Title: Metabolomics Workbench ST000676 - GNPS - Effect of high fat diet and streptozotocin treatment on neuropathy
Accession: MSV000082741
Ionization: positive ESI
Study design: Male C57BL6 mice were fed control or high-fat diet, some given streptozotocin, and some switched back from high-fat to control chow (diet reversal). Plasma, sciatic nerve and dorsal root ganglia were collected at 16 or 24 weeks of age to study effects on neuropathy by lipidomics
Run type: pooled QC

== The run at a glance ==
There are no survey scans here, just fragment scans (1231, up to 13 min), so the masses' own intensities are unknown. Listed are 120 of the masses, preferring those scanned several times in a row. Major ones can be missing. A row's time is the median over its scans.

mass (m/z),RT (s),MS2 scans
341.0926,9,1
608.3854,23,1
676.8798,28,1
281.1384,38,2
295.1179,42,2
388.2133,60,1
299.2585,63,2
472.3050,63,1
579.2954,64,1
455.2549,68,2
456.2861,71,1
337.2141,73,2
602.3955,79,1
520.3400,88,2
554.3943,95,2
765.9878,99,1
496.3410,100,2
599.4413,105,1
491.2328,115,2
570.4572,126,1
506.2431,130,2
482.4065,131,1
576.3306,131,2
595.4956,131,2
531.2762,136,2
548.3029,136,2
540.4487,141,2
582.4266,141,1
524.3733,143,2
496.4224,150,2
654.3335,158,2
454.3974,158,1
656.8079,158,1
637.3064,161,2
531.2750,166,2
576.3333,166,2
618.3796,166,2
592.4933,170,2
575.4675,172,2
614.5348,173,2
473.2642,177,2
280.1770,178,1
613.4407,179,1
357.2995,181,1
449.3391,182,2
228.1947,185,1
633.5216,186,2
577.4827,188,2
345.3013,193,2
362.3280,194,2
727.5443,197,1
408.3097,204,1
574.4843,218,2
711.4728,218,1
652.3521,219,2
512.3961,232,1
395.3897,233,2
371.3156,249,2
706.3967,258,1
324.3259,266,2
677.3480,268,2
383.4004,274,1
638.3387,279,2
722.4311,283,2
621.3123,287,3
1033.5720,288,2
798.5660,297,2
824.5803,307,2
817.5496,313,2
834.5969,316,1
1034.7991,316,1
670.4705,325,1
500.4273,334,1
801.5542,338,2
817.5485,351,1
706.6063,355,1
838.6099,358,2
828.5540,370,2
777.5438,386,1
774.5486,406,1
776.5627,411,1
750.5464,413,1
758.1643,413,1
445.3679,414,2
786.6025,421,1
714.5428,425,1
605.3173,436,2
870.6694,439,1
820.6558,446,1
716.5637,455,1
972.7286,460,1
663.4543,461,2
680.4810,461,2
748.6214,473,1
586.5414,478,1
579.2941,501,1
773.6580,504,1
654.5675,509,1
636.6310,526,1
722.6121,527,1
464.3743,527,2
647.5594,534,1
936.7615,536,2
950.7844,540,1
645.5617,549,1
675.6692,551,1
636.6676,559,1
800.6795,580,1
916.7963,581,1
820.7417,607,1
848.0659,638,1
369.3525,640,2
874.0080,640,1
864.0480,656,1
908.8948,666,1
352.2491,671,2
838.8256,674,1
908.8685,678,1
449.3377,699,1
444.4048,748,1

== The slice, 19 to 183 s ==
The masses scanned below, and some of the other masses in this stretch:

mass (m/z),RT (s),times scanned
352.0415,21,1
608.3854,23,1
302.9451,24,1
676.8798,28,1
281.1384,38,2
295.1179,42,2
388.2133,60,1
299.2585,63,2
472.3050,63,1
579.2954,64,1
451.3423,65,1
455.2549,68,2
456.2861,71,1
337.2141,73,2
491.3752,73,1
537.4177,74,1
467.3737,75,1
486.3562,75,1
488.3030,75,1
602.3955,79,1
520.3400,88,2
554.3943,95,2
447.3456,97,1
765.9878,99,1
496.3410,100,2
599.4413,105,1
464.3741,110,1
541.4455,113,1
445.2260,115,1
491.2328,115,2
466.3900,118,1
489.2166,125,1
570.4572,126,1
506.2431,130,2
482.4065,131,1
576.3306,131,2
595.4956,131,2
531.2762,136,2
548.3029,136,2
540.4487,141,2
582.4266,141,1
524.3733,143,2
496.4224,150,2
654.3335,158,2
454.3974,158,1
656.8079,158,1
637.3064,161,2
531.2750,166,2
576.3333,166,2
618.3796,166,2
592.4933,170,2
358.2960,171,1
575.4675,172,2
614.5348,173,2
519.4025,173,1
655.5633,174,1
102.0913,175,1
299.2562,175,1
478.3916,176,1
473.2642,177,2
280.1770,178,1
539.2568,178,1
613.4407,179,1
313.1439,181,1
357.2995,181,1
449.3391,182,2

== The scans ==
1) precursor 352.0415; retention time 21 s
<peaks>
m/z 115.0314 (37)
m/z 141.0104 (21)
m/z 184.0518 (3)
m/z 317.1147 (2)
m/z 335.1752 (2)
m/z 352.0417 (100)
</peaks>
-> Neutral formula C14H13N3O4S2 ([M+H]+); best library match Meloxicam, SMILES c1(C)cnc(NC(=O)C2=C(O)c3ccccc3S(=O)(=O)N2C)s1. Ambiguous: Cc1cnc(NC(=O)C2C(=O)c3ccccc3S(=O)(=O)N2C)s1 fits too. Compound class: Organoheterocyclic compounds > Benzothiazines.
Assigned peaks: 352.0417: C14H14N3O4S2+ precursor; 115.0314: C4H7N2S+

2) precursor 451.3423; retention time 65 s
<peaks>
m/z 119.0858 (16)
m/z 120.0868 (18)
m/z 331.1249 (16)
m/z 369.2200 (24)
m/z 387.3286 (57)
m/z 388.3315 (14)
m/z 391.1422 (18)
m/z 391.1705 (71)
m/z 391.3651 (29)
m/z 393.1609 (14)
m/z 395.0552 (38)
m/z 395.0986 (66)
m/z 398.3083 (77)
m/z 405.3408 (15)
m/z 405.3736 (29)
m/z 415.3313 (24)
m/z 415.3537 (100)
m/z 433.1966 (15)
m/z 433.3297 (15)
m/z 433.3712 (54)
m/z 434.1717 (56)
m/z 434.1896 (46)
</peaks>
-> Best ion formula, uncertain: C27H47O5+.

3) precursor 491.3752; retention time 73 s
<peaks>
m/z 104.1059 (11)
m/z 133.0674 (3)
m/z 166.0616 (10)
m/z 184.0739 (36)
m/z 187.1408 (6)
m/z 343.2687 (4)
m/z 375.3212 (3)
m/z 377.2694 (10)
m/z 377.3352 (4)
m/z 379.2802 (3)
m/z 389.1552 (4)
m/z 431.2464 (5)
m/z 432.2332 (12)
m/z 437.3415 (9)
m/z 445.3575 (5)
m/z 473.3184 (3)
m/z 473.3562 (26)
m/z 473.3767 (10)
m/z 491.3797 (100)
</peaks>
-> Neutral losses: 3 H2O to 437.3415. Low-mass fragments fit 104.1059 C5H14NO+. Often a marker: 104.1059 (choline); isomers are possible.

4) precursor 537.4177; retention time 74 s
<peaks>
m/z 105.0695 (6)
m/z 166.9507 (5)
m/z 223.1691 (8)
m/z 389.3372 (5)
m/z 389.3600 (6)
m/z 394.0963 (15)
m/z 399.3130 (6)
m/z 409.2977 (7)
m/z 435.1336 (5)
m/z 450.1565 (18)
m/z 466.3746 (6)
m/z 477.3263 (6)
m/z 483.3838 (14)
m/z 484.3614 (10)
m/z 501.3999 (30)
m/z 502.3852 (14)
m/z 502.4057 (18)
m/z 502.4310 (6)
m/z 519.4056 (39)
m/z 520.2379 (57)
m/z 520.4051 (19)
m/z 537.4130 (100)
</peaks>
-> Neutral losses: H2O to 519.4056, 3 H2O to 483.3838. Low-mass fragments fit 105.0695 C8H9+.

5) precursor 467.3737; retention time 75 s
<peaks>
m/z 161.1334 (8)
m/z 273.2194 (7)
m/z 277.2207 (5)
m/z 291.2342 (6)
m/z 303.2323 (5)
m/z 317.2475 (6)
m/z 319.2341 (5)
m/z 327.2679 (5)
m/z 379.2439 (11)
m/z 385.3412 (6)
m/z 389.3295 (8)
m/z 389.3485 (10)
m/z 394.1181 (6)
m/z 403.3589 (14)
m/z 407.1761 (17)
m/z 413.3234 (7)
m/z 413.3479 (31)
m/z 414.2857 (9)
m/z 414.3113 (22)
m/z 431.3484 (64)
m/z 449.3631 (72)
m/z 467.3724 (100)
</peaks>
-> Best ion formula, uncertain: C28H51O5+. A better scan would help confirm this.

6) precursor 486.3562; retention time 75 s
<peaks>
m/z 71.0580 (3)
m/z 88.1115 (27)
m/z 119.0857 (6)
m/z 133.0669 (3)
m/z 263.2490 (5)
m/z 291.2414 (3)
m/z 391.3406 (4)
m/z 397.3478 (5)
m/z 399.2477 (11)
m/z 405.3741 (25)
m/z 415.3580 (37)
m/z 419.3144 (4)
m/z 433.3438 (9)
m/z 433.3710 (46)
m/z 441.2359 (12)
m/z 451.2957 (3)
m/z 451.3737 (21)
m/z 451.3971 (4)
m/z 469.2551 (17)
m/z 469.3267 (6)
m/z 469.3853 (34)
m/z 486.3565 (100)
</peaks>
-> Neutral losses: NH3 to 469.3267. Low-mass fragments fit 119.0857 C9H11+, 88.1115 C5H14N+.

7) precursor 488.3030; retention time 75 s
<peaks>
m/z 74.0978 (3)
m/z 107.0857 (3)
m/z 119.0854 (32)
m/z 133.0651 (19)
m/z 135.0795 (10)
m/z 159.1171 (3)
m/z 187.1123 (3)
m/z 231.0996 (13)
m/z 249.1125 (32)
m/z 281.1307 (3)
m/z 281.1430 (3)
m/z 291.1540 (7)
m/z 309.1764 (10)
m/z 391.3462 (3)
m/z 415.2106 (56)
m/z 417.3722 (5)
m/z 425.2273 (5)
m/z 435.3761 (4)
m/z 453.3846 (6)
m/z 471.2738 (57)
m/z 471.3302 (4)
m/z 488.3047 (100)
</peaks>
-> Neutral losses: NH3 to 471.2738. Low-mass fragments fit 159.1171 C12H15+, 119.0854 C9H11+, 107.0857 C8H11+.

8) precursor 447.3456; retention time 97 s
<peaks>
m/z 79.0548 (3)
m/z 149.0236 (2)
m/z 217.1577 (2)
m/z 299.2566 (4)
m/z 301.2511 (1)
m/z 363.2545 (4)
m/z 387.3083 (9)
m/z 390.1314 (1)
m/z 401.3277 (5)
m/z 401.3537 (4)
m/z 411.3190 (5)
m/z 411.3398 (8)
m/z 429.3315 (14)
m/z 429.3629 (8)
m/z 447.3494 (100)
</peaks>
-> Neutral losses: H2O to 429.3315. Low-mass fragments fit 79.0548 C6H7+.

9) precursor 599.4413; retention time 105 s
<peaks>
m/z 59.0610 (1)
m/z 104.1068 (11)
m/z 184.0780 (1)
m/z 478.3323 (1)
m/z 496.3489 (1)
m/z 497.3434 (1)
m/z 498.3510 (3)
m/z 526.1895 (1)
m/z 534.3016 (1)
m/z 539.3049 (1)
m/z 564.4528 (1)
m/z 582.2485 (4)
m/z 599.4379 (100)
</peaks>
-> Low-mass fragments fit 104.1068 C5H14NO+, 59.0610 C2H7N2+. Often a marker: 104.1068 (choline); isomers are possible.

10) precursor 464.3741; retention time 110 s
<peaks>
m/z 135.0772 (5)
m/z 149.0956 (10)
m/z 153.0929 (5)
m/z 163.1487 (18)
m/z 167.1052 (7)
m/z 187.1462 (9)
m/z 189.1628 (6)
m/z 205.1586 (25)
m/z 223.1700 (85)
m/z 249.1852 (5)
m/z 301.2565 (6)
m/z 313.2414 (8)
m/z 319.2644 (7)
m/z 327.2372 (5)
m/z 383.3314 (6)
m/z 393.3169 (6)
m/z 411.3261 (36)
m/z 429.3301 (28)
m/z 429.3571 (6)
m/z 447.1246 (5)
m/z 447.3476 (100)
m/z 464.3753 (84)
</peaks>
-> Best ion formula, uncertain: C28H50NO4+. (p = 0.81).
Assigned peaks: 464.3753: C28H50NO4+ precursor; 447.3476: C28H47O4+ (loss of NH3); 411.3261: C28H43O2+ (loss of 2 H2O + NH3); 383.3314: C27H43O+; 319.2644: C21H35O2+ (loss of C7H15NO2); 249.1852: C16H25O2+; 223.1700: C14H23O2+; 205.1586: C14H21O+; 189.1628: C14H21+; 163.1487: C12H19+; 149.0956: C10H13O+

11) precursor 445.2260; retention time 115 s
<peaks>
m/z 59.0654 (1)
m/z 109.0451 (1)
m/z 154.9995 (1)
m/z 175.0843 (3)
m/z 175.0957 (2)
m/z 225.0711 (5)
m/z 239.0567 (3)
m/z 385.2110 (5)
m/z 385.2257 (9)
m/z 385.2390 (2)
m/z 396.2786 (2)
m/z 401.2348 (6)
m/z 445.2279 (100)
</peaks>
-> Neutral losses: CO2 to 401.2348. Ranked ion formulas (unconfirmed): C23H30FN4O4+ 0.11.

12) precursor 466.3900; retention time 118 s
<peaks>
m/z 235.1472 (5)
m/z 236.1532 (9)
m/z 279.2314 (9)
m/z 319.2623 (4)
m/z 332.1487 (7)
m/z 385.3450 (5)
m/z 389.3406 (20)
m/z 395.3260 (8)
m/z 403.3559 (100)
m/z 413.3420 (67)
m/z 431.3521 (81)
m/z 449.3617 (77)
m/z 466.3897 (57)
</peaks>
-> Composition C28H52NO4+; not identified further. (p = 1.00).
Assigned peaks: 466.3897: C28H52NO4+ precursor; 449.3617: C28H49O4+ (loss of NH3); 431.3521: C28H47O3+ (loss of H2O + NH3); 413.3420: C28H45O2+ (loss of 2 H2O + NH3); 403.3559: C27H47O2+ (loss of CH5NO2); 389.3406: C26H45O2+ (loss of C2H7NO2); 385.3450: C27H45O+; 319.2623: C21H35O2+ (loss of C7H17NO2); 279.2314: C18H31O2+ (loss of C10H21NO2); 235.1472: C18H19+

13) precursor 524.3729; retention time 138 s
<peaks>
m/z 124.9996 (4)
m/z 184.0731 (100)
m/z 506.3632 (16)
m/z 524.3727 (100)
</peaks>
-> Composition C26H55NO7P+; not identified further. (p = 1.00). Likely class: Glycerophospholipids.
Assigned peaks: 524.3727: C26H55NO7P+ precursor; 184.0731: C5H15NO4P+; 124.9996: C2H6O4P+

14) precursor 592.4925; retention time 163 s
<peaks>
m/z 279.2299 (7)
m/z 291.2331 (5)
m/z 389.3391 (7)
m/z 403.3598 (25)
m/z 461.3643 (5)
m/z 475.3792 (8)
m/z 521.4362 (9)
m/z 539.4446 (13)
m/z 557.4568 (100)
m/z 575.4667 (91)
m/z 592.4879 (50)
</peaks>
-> Likely formula C36H62O5 ([M+NH4]+, ion C36H66NO5+). (p = 0.92).
Assigned peaks: 592.4879: C36H66NO5+ precursor; 575.4667: C36H63O5+ (loss of NH3); 557.4568: C36H61O4+ (loss of H2O + NH3); 539.4446: C36H59O3+ (loss of 2 H2O + NH3); 521.4362: C36H57O2+; 475.3792: C30H51O4+ (loss of C6H15NO); 461.3643: C29H49O4+ (loss of C7H17NO); 389.3391: C26H45O2+; 279.2299: C18H31O2+

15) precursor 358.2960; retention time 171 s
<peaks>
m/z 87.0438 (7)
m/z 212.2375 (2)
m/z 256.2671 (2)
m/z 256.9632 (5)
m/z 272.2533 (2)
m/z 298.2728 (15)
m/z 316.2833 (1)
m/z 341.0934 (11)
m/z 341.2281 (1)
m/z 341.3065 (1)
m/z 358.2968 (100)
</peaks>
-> Composition C20H40NO4+; not identified further. (p = 0.99).
Assigned peaks: 358.2968: C20H40NO4+ precursor; 316.2833: C18H38NO3+ (loss of C2H2O); 298.2728: C18H36NO2+ (loss of C2H4O2); 212.2375: C14H30N+ (loss of C6H10O4); 87.0438: C4H7O2+

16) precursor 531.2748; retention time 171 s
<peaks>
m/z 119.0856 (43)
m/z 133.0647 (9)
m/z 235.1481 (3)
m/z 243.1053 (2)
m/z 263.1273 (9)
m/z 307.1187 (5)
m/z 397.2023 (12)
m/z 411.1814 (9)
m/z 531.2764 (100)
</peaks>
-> Best ion formula, uncertain: C33H39O6+. Another ion of the same compound would help confirm this. (p = 0.68).
Assigned peaks: 531.2764: C33H39O6+ precursor; 411.1814: C24H27O6+ (loss of C9H12); 397.2023: C24H29O5+ (loss of C9H10O); 307.1187: C16H19O6+; 263.1273: C15H19O4+; 235.1481: C18H19+; 133.0647: C9H9O+; 119.0856: C9H11+

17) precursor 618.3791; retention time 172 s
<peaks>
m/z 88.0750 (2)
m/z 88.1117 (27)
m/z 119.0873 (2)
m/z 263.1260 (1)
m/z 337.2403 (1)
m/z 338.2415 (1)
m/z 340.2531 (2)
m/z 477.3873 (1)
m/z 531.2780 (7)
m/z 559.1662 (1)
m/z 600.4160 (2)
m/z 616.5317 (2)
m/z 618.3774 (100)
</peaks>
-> Low-mass fragments fit 88.1117 C5H14N+, 88.0750 C4H10NO+.

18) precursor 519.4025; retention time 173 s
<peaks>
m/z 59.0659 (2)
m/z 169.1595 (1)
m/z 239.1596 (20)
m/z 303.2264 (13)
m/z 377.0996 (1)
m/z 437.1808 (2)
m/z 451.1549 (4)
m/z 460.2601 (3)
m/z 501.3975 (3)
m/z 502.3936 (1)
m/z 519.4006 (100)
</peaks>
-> Ranked ion formulas (unconfirmed): C27H55N2O7+ 0.15.

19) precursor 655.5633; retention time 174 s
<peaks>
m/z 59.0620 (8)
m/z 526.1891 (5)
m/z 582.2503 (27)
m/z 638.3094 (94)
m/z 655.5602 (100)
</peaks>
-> Best ion formula, uncertain: C38H75N2O6+. Another ion of the same compound would help confirm this.

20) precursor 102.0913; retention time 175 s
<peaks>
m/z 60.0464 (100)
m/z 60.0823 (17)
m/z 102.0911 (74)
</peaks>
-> Best ion formula, uncertain: C5H12NO+.

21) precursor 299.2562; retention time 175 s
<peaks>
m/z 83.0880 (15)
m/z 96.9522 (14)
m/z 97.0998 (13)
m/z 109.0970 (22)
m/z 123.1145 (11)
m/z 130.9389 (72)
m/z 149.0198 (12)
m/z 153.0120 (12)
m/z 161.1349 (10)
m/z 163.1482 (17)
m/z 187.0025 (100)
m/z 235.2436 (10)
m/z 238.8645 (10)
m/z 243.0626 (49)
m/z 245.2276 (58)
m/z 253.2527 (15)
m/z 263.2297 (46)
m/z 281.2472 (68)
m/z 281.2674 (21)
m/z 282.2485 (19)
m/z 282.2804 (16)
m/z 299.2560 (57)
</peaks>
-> No annotation.

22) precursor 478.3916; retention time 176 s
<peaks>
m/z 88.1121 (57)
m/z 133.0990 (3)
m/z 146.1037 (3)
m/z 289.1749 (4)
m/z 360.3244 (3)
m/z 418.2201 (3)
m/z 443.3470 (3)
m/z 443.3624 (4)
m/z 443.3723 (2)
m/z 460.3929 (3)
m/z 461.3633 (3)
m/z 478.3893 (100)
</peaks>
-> Composition C29H52NO4+; not identified further. A better scan would help confirm this. (p = 0.95).
Assigned peaks: 478.3893: C29H52NO4+ precursor; 461.3633: C29H49O4+ (loss of NH3); 360.3244: C24H42NO+ (loss of C5H10O3); 88.1121: C5H14N+

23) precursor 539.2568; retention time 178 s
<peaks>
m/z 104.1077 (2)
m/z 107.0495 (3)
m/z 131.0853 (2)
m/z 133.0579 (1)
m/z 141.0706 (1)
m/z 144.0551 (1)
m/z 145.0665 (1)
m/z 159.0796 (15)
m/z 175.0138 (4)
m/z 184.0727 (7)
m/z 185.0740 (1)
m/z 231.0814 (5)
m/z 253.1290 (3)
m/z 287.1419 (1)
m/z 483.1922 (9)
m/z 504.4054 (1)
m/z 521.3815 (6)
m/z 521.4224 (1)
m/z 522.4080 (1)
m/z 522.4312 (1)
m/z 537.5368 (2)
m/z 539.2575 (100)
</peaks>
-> Neutral losses: C4H8 to 483.1922. Low-mass fragments fit 131.0853 C10H11+, 107.0495 C7H7O+, 104.1077 C5H14NO+.

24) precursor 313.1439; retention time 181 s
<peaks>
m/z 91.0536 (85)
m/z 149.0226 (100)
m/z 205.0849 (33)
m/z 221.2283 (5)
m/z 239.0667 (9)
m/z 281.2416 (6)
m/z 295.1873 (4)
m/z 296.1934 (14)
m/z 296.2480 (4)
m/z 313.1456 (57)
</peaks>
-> Ranked ion formulas (unconfirmed): C19H21O4+ 0.92. Top candidate: [M+H]+ of C19H20O4. Under C19H21O4+: peaks explained: 205.0849 C12H13O3+, 149.0226 C8H5O3+, 91.0536 C7H7+.

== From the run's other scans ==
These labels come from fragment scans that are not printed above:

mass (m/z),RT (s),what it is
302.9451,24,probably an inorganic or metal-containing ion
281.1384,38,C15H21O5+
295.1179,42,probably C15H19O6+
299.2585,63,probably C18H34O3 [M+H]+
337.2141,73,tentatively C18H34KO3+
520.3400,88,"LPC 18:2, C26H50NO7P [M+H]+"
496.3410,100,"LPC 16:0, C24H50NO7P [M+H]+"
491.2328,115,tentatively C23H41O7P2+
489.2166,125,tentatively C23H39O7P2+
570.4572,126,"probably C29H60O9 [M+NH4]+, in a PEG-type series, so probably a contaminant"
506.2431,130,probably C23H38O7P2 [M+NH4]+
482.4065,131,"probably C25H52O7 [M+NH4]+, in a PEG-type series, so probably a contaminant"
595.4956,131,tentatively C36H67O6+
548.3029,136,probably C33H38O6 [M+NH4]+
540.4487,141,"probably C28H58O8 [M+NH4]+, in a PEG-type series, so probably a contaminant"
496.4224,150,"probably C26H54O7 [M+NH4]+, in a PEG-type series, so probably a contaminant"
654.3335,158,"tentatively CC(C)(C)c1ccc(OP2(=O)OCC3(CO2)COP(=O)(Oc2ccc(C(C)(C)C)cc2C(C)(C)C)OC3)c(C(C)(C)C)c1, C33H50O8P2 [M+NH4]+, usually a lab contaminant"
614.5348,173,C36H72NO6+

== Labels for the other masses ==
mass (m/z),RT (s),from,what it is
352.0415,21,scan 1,"putatively Meloxicam or an isomer, C14H13N3O4S2 [M+H]+"
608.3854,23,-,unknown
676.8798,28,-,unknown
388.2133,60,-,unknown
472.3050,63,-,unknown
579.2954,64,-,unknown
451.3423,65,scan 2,tentatively C27H47O5+
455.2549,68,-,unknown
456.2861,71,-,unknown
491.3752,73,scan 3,unknown
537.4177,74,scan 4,unknown
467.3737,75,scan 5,tentatively C28H51O5+
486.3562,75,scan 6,unknown
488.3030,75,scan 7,unknown
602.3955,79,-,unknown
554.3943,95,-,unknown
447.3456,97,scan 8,unknown
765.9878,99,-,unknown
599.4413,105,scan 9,unknown
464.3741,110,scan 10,tentatively C28H50NO4+
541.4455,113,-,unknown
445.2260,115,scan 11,unknown
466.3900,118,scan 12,C28H52NO4+
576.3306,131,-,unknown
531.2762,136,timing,probably [M+H]+ of the molecule that gives 548.3029 (C33H38O6)
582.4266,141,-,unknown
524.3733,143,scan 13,C26H55NO7P+
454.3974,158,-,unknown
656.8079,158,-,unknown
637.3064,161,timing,"probably [M+H]+ of the molecule that gives 654.3335 (C33H50O8P2), usually a lab contaminant"
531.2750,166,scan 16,tentatively C33H39O6+
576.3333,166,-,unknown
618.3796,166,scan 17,unknown
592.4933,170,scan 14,probably C36H62O5 [M+NH4]+
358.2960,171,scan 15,C20H40NO4+
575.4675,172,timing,probably [M+H]+ of the molecule that gives 592.4933 (C36H62O5)
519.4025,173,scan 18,unknown
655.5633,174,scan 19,tentatively C38H75N2O6+
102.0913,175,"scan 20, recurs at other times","tentatively C5H12NO+ (perhaps background, or a peak's tail)"
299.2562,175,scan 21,unknown
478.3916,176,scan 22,probably C29H52NO4+
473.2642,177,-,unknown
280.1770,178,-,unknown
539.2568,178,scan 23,unknown
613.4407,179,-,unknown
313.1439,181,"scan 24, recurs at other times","unknown (perhaps background, or a peak's tail)"
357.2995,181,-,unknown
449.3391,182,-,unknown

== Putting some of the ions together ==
- At 136 s, 2 masses probably come from one molecule, C33H38O6: 548.3029 [M+NH4]+ and 531.2762 [M+H]+.
- At 158 s, 2 masses probably come from one molecule, tentatively CC(C)(C)c1ccc(OP2(=O)OCC3(CO2)COP(=O)(Oc2ccc(C(C)(C)C)cc2C(C)(C)C)OC3)c(C(C)(C)C)c1 (C33H50O8P2), usually a lab contaminant: 654.3335 [M+NH4]+ and 637.3064 [M+H]+.
- At 170 s, 2 masses probably come from one molecule, C36H62O5: 592.4933 [M+NH4]+ and 575.4675 [M+H]+.